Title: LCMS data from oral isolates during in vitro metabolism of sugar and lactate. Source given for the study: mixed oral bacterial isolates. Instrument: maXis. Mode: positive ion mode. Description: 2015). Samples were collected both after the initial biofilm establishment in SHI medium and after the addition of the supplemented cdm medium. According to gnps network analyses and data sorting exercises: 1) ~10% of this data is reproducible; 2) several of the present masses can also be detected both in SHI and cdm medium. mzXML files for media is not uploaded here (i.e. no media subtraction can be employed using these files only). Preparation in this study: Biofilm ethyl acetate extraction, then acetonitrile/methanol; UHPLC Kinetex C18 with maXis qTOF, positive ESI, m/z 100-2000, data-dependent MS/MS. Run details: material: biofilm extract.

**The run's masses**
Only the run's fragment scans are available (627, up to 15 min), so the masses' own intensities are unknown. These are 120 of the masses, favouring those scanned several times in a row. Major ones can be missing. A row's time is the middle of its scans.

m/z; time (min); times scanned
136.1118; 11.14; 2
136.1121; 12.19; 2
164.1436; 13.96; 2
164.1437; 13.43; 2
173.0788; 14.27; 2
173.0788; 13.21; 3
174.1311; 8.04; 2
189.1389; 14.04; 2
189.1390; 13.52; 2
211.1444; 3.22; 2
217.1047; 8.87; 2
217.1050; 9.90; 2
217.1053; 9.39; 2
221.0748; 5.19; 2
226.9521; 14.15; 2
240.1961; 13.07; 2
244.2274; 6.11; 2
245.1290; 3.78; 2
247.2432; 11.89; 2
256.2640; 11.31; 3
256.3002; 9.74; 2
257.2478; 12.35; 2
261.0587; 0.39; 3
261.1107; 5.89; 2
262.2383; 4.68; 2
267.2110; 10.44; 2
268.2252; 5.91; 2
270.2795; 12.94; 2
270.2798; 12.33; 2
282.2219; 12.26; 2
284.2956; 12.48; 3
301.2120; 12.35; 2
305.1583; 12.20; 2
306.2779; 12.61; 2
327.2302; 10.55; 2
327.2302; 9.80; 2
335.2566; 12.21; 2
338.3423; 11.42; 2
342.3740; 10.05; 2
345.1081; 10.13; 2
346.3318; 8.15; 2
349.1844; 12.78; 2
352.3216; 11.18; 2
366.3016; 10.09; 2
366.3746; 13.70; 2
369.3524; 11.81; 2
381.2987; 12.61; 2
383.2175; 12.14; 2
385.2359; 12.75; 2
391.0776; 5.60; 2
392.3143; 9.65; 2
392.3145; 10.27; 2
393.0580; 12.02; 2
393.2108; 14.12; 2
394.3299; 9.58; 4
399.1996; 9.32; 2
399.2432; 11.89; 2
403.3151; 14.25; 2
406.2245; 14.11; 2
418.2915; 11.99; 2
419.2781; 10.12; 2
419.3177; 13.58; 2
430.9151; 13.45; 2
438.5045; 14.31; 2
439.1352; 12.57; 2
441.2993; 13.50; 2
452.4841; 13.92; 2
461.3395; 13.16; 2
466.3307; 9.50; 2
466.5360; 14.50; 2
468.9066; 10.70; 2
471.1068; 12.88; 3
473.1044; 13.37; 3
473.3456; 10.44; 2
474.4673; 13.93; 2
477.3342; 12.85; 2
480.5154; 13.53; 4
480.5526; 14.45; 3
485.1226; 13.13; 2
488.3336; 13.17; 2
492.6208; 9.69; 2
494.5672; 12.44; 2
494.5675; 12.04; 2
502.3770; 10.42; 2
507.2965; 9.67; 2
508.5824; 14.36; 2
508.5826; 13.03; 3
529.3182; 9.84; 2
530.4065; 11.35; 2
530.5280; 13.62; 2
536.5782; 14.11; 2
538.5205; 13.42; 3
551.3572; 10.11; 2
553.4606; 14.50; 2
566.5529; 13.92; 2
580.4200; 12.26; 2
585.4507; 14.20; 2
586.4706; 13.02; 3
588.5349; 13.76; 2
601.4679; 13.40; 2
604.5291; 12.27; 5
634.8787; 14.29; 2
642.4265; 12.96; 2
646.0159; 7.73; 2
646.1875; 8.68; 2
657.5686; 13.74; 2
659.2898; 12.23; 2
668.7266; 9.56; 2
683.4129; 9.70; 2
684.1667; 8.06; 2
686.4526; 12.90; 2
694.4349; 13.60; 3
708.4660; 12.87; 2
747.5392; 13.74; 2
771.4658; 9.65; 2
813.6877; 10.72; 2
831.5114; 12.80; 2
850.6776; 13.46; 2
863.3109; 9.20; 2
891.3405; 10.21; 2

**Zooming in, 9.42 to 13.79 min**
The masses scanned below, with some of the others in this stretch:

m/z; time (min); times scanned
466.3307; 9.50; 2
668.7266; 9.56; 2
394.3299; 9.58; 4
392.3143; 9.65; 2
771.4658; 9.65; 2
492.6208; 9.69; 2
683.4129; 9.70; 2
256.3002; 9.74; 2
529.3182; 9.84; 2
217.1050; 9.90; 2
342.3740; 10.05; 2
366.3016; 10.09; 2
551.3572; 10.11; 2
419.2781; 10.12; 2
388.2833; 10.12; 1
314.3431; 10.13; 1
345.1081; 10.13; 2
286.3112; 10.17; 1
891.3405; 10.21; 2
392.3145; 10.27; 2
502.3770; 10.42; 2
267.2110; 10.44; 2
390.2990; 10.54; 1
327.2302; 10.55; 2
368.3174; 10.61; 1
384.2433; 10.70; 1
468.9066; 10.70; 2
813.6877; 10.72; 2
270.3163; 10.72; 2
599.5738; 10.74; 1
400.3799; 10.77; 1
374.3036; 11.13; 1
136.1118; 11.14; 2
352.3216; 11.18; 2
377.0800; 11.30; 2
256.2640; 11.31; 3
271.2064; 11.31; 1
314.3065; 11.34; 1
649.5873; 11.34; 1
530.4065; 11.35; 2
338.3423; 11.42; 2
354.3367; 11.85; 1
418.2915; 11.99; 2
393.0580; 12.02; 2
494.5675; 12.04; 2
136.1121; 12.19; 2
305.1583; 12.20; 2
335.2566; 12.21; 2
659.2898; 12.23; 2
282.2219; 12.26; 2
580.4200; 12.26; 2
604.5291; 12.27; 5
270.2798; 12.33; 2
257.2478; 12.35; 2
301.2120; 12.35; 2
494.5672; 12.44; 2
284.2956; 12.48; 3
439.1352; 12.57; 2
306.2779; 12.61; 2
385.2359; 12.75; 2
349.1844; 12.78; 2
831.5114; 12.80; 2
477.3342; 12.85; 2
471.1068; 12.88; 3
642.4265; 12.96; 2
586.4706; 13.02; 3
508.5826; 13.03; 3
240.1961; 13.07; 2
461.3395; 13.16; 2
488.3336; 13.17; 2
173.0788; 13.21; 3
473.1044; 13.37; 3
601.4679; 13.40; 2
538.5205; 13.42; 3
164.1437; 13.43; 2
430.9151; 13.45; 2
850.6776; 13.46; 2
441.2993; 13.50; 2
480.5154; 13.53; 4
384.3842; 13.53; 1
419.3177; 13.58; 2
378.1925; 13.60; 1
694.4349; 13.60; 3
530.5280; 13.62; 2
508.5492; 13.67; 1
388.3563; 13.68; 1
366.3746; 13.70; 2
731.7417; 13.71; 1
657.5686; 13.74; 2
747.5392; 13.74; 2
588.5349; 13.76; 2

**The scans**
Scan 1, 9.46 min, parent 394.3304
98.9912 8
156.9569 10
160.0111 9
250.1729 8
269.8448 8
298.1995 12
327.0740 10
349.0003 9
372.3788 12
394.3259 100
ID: Tentative composition C22H45NNaO3+. This ion alone may not settle the call.

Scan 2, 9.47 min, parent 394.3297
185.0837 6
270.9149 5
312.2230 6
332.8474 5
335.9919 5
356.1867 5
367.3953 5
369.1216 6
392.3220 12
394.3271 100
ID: Tentative composition C22H45NNaO3+. This ion alone may not settle the call.

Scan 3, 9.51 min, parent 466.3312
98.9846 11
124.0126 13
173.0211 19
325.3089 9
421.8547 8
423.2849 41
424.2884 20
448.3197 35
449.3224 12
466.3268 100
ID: Ion formula C23H49NO6P+; adduct and structure open. A better scan would help confirm this.

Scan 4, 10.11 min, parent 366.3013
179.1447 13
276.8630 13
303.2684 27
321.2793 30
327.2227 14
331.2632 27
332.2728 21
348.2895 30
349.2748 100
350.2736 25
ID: Ion formula C22H40NO3+; adduct and structure open.
Assigned peaks:
- 179.1447 = C12H19O+
- 303.2684 = C21H35O+ loss of CH5NO2
- 321.2793 = C21H37O2+ loss of CH3NO
- 331.2632 = C22H35O2+ loss of H2O + NH3
- 348.2895 = C22H38NO2+ loss of H2O
- 349.2748 = C22H37O3+ loss of NH3

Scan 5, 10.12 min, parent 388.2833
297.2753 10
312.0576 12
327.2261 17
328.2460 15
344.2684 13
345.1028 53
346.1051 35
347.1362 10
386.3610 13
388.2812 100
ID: Ion formula C22H39NNaO3+; adduct and structure open. This ion alone may not settle the call.

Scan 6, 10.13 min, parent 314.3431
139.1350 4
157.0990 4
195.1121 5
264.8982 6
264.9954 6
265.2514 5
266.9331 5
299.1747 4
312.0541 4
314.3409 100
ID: Tentative composition C20H44NO+. A better scan would help confirm this.

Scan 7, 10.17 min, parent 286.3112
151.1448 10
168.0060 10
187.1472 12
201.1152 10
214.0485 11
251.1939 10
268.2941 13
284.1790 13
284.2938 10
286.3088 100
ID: Tentative composition C18H40NO+. A better scan would help confirm this.

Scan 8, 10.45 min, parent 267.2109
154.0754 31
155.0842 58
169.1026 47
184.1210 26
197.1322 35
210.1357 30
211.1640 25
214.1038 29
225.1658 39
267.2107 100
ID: Tentative composition C20H27+. Much of the strong signal is not assigned to this ion.

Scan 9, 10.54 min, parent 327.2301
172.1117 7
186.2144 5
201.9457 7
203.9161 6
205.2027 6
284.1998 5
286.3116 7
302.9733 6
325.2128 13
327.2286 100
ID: Ion formula C20H32NaO2+; adduct and structure open. This ion alone may not settle the call.

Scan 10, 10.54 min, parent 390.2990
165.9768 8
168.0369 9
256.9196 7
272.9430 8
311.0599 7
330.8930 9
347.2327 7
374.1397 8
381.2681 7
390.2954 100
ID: Tentative composition C22H41NNaO3+. This ion alone may not settle the call.

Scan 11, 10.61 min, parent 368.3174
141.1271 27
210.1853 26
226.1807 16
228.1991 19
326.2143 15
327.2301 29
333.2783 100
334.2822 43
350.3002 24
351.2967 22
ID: Tentative composition C22H42NO3+.
Assigned peaks:
- 141.1271 = C9H17O+
- 210.1853 = C13H24NO+
- 226.1807 = C13H24NO2+
- 333.2783 = C22H37O2+ loss of H2O + NH3

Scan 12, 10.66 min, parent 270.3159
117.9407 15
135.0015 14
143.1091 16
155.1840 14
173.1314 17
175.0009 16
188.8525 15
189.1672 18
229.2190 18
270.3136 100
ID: Tentative composition C18H40N+. Much of the strong signal is not assigned to this ion.

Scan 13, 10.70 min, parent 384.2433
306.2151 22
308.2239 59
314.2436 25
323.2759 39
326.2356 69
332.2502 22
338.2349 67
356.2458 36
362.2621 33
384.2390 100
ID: Neutral losses: CO to 356.2458, CH2O2 to 338.2349.

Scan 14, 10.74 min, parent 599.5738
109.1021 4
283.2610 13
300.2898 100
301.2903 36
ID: Ion formula C36H75N2O4+; adduct and structure open.
Assigned peaks:
- 109.1021 = C8H13+
- 283.2610 = C18H35O2+
- 300.2898 = C18H38NO2+

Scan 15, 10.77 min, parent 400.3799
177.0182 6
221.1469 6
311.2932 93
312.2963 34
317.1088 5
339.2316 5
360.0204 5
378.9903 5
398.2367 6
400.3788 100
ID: Tentative composition C24H50NO3+.
Assigned peaks:
- 311.2932 = C20H39O2+ loss of C4H11NO
- 400.3788 = C24H50NO3+ precursor

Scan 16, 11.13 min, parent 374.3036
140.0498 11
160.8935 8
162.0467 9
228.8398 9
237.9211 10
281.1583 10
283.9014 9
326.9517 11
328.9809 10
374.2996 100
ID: Tentative composition C22H41NNaO2+. This ion alone may not settle the call.

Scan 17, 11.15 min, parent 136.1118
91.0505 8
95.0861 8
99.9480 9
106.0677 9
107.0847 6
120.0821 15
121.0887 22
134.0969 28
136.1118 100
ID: Ion formula C9H14N+; adduct and structure open.

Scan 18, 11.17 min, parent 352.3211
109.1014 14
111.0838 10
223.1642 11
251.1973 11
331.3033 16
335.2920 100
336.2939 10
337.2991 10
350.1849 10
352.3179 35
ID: Tentative composition C22H42NO2+.
Assigned peaks:
- 109.1014 = C8H13+
- 251.1973 = C16H27O2+
- 335.2920 = C22H39O2+ loss of NH3
- 352.3179 = C22H42NO2+ precursor

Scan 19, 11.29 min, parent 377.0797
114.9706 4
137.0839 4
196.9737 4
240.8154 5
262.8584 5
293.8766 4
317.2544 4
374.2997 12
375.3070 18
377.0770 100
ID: No annotation.

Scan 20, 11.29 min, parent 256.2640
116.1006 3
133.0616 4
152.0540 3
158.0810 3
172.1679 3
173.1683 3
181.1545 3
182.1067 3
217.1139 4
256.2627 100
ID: Tentative composition C16H34NO+. A better scan would help confirm this.

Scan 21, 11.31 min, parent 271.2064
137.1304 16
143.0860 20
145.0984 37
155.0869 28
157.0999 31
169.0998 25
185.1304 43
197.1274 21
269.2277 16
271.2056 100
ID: Tentative composition C19H27O+.
Assigned peaks:
- 137.1304 = C10H17+
- 143.0860 = C11H11+
- 155.0869 = C12H11+
- 157.0999 = C12H13+
- 169.0998 = C13H13+
- 185.1304 = C14H17+ loss of C5H10O
- 271.2056 = C19H27O+ precursor

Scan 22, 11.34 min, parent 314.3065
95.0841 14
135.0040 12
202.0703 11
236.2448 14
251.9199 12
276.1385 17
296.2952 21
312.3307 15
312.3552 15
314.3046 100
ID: Tentative composition C19H40NO2+. Much of the strong signal is not assigned to this ion.

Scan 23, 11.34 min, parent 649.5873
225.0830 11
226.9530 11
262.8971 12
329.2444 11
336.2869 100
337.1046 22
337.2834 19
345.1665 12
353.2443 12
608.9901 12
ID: Tentative composition C38H78N2NaO4+. This ion alone may not settle the call.

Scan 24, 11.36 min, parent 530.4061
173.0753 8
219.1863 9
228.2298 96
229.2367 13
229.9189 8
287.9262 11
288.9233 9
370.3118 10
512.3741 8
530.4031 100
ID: Tentative composition C29H56NO7+. A better scan would help confirm this.
Assigned peaks:
- 228.2298 = C14H30NO+
- 530.4031 = C29H56NO7+ precursor

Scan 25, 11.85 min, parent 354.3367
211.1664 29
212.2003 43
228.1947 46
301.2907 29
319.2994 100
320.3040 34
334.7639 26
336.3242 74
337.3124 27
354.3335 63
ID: Tentative composition C22H44NO2+.
Assigned peaks:
- 211.1664 = C13H23O2+
- 212.2003 = C13H26NO+
- 228.1947 = C13H26NO2+
- 301.2907 = C22H37+ loss of 2 H2O + NH3
- 319.2994 = C22H39O+ loss of H2O + NH3
- 336.3242 = C22H42NO+ loss of H2O
- 337.3124 = C22H41O2+ loss of NH3
- 354.3335 = C22H44NO2+ precursor

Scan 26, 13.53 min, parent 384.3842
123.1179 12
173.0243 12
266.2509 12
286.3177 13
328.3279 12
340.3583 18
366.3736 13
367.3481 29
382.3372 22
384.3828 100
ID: Tentative composition C24H50NO2+.

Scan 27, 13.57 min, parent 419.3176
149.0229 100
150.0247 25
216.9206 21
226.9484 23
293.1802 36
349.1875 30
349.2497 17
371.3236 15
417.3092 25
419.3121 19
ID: Tentative composition C26H43O4+. Much of the strong signal is not assigned to this ion.

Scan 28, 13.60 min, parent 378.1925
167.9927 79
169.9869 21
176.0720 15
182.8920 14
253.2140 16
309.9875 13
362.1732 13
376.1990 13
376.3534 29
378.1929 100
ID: Tentative composition C20H28NO6+.

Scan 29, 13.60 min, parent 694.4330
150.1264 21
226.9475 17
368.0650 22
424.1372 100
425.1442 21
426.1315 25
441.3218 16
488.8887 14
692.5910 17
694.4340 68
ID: Ranked ion formulas (unconfirmed): C34H65NO11P+ 0.17.

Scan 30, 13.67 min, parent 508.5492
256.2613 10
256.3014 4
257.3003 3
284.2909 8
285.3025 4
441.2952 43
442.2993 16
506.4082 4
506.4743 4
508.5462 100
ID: Tentative composition C34H70NO+. A better scan would help confirm this.

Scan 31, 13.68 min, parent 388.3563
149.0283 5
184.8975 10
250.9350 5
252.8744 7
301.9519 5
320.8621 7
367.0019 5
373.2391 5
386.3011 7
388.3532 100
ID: Tentative composition C24H47NNaO+. This ion alone may not settle the call.

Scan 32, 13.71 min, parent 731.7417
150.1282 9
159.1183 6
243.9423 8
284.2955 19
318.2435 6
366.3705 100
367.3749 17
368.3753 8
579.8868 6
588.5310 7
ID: Tentative composition C48H95N2O2+. A better scan would help confirm this.
Assigned peaks:
- 150.1282 = C10H16N+
- 159.1183 = C12H15+
- 284.2955 = C18H38NO+
- 366.3705 = C24H48NO+
Ranked candidates for C24H47NO [2M+H]+:
- N-cyclohexyloctadecanamide, CCCCCCCCCCCCCCCCCC(=O)NC1CCCCC1, p=17%
- other, p=83%

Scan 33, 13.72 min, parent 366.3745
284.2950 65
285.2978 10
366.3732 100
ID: Ion formula C24H48NO+; adduct and structure open. A better scan would help confirm this.
Assigned peaks:
- 284.2950 = C18H38NO+ loss of C6H10
- 366.3732 = C24H48NO+ precursor

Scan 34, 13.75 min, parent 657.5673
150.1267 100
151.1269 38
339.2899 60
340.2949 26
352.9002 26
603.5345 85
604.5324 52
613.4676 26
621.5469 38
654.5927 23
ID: Tentative composition C39H77O7+. A better scan would help confirm this. Much of the strong signal is not assigned to this ion.

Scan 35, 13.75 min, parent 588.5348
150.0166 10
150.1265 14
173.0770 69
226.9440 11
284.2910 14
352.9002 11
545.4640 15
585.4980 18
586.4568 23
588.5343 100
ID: Tentative composition C36H71NNaO3+. This ion alone may not settle the call.

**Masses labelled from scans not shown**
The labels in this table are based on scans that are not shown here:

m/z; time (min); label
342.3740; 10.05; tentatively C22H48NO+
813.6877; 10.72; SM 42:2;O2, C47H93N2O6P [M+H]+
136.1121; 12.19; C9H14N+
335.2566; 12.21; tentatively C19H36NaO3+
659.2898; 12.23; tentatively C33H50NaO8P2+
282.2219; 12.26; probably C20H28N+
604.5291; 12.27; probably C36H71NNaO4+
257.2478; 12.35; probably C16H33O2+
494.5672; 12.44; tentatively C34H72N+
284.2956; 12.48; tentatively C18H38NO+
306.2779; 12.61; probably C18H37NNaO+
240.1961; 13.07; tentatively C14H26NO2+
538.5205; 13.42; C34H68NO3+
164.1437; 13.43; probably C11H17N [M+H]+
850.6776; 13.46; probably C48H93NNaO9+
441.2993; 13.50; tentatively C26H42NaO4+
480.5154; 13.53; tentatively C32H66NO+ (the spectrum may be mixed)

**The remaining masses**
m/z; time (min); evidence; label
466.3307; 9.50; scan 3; probably C23H49NO6P+
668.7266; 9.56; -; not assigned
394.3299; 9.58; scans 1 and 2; tentatively C22H45NNaO3+
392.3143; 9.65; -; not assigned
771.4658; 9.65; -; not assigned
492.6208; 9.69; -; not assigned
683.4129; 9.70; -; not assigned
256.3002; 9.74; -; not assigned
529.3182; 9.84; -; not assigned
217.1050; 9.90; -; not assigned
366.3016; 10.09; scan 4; C22H40NO3+
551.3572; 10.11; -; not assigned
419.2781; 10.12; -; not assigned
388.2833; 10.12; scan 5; probably C22H39NNaO3+
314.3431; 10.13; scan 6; tentatively C20H44NO+
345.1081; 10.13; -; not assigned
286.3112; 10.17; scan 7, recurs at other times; tentatively C18H40NO+ (perhaps background, or a peak's tail)
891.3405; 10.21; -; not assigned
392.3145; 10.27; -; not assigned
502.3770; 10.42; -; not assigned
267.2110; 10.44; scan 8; tentatively C20H27+ (the spectrum may be mixed)
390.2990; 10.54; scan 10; tentatively C22H41NNaO3+
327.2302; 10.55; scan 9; probably C20H32NaO2+
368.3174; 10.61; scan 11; tentatively C22H42NO3+
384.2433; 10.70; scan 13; not assigned
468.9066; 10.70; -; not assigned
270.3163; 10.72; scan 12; tentatively C18H40N+ (the spectrum may be mixed)
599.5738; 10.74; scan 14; C36H75N2O4+
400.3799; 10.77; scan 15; tentatively C24H50NO3+
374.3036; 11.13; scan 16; tentatively C22H41NNaO2+
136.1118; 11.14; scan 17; probably C9H14N+
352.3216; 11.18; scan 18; tentatively C22H42NO2+
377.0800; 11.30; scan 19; not assigned
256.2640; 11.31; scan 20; tentatively C16H34NO+
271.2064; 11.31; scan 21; tentatively C19H27O+
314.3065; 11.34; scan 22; tentatively C19H40NO2+ (the spectrum may be mixed)
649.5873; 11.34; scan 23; tentatively C38H78N2NaO4+
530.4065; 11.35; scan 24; tentatively C29H56NO7+
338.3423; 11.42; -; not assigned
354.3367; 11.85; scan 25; tentatively C22H44NO2+
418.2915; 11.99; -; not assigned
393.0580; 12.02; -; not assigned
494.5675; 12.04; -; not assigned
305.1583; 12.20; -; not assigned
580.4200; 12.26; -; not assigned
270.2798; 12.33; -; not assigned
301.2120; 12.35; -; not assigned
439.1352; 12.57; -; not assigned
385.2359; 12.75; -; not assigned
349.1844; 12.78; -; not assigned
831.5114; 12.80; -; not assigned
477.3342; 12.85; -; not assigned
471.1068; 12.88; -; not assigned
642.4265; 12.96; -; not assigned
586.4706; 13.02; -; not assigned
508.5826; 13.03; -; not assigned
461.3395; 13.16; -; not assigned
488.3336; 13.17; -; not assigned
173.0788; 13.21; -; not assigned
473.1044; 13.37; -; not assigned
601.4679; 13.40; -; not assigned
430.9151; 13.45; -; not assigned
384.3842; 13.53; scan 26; tentatively C24H50NO2+
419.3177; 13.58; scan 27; tentatively C26H43O4+ (the spectrum may be mixed)
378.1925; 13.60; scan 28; tentatively C20H28NO6+
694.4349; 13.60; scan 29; not assigned
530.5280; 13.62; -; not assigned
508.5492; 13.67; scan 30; tentatively C34H70NO+
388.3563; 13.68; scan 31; tentatively C24H47NNaO+
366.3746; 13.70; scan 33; probably C24H48NO+
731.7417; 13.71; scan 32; tentatively C48H95N2O2+
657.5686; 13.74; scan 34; tentatively C39H77O7+ (the spectrum may be mixed)
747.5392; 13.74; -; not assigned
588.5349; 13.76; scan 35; tentatively C36H71NNaO3+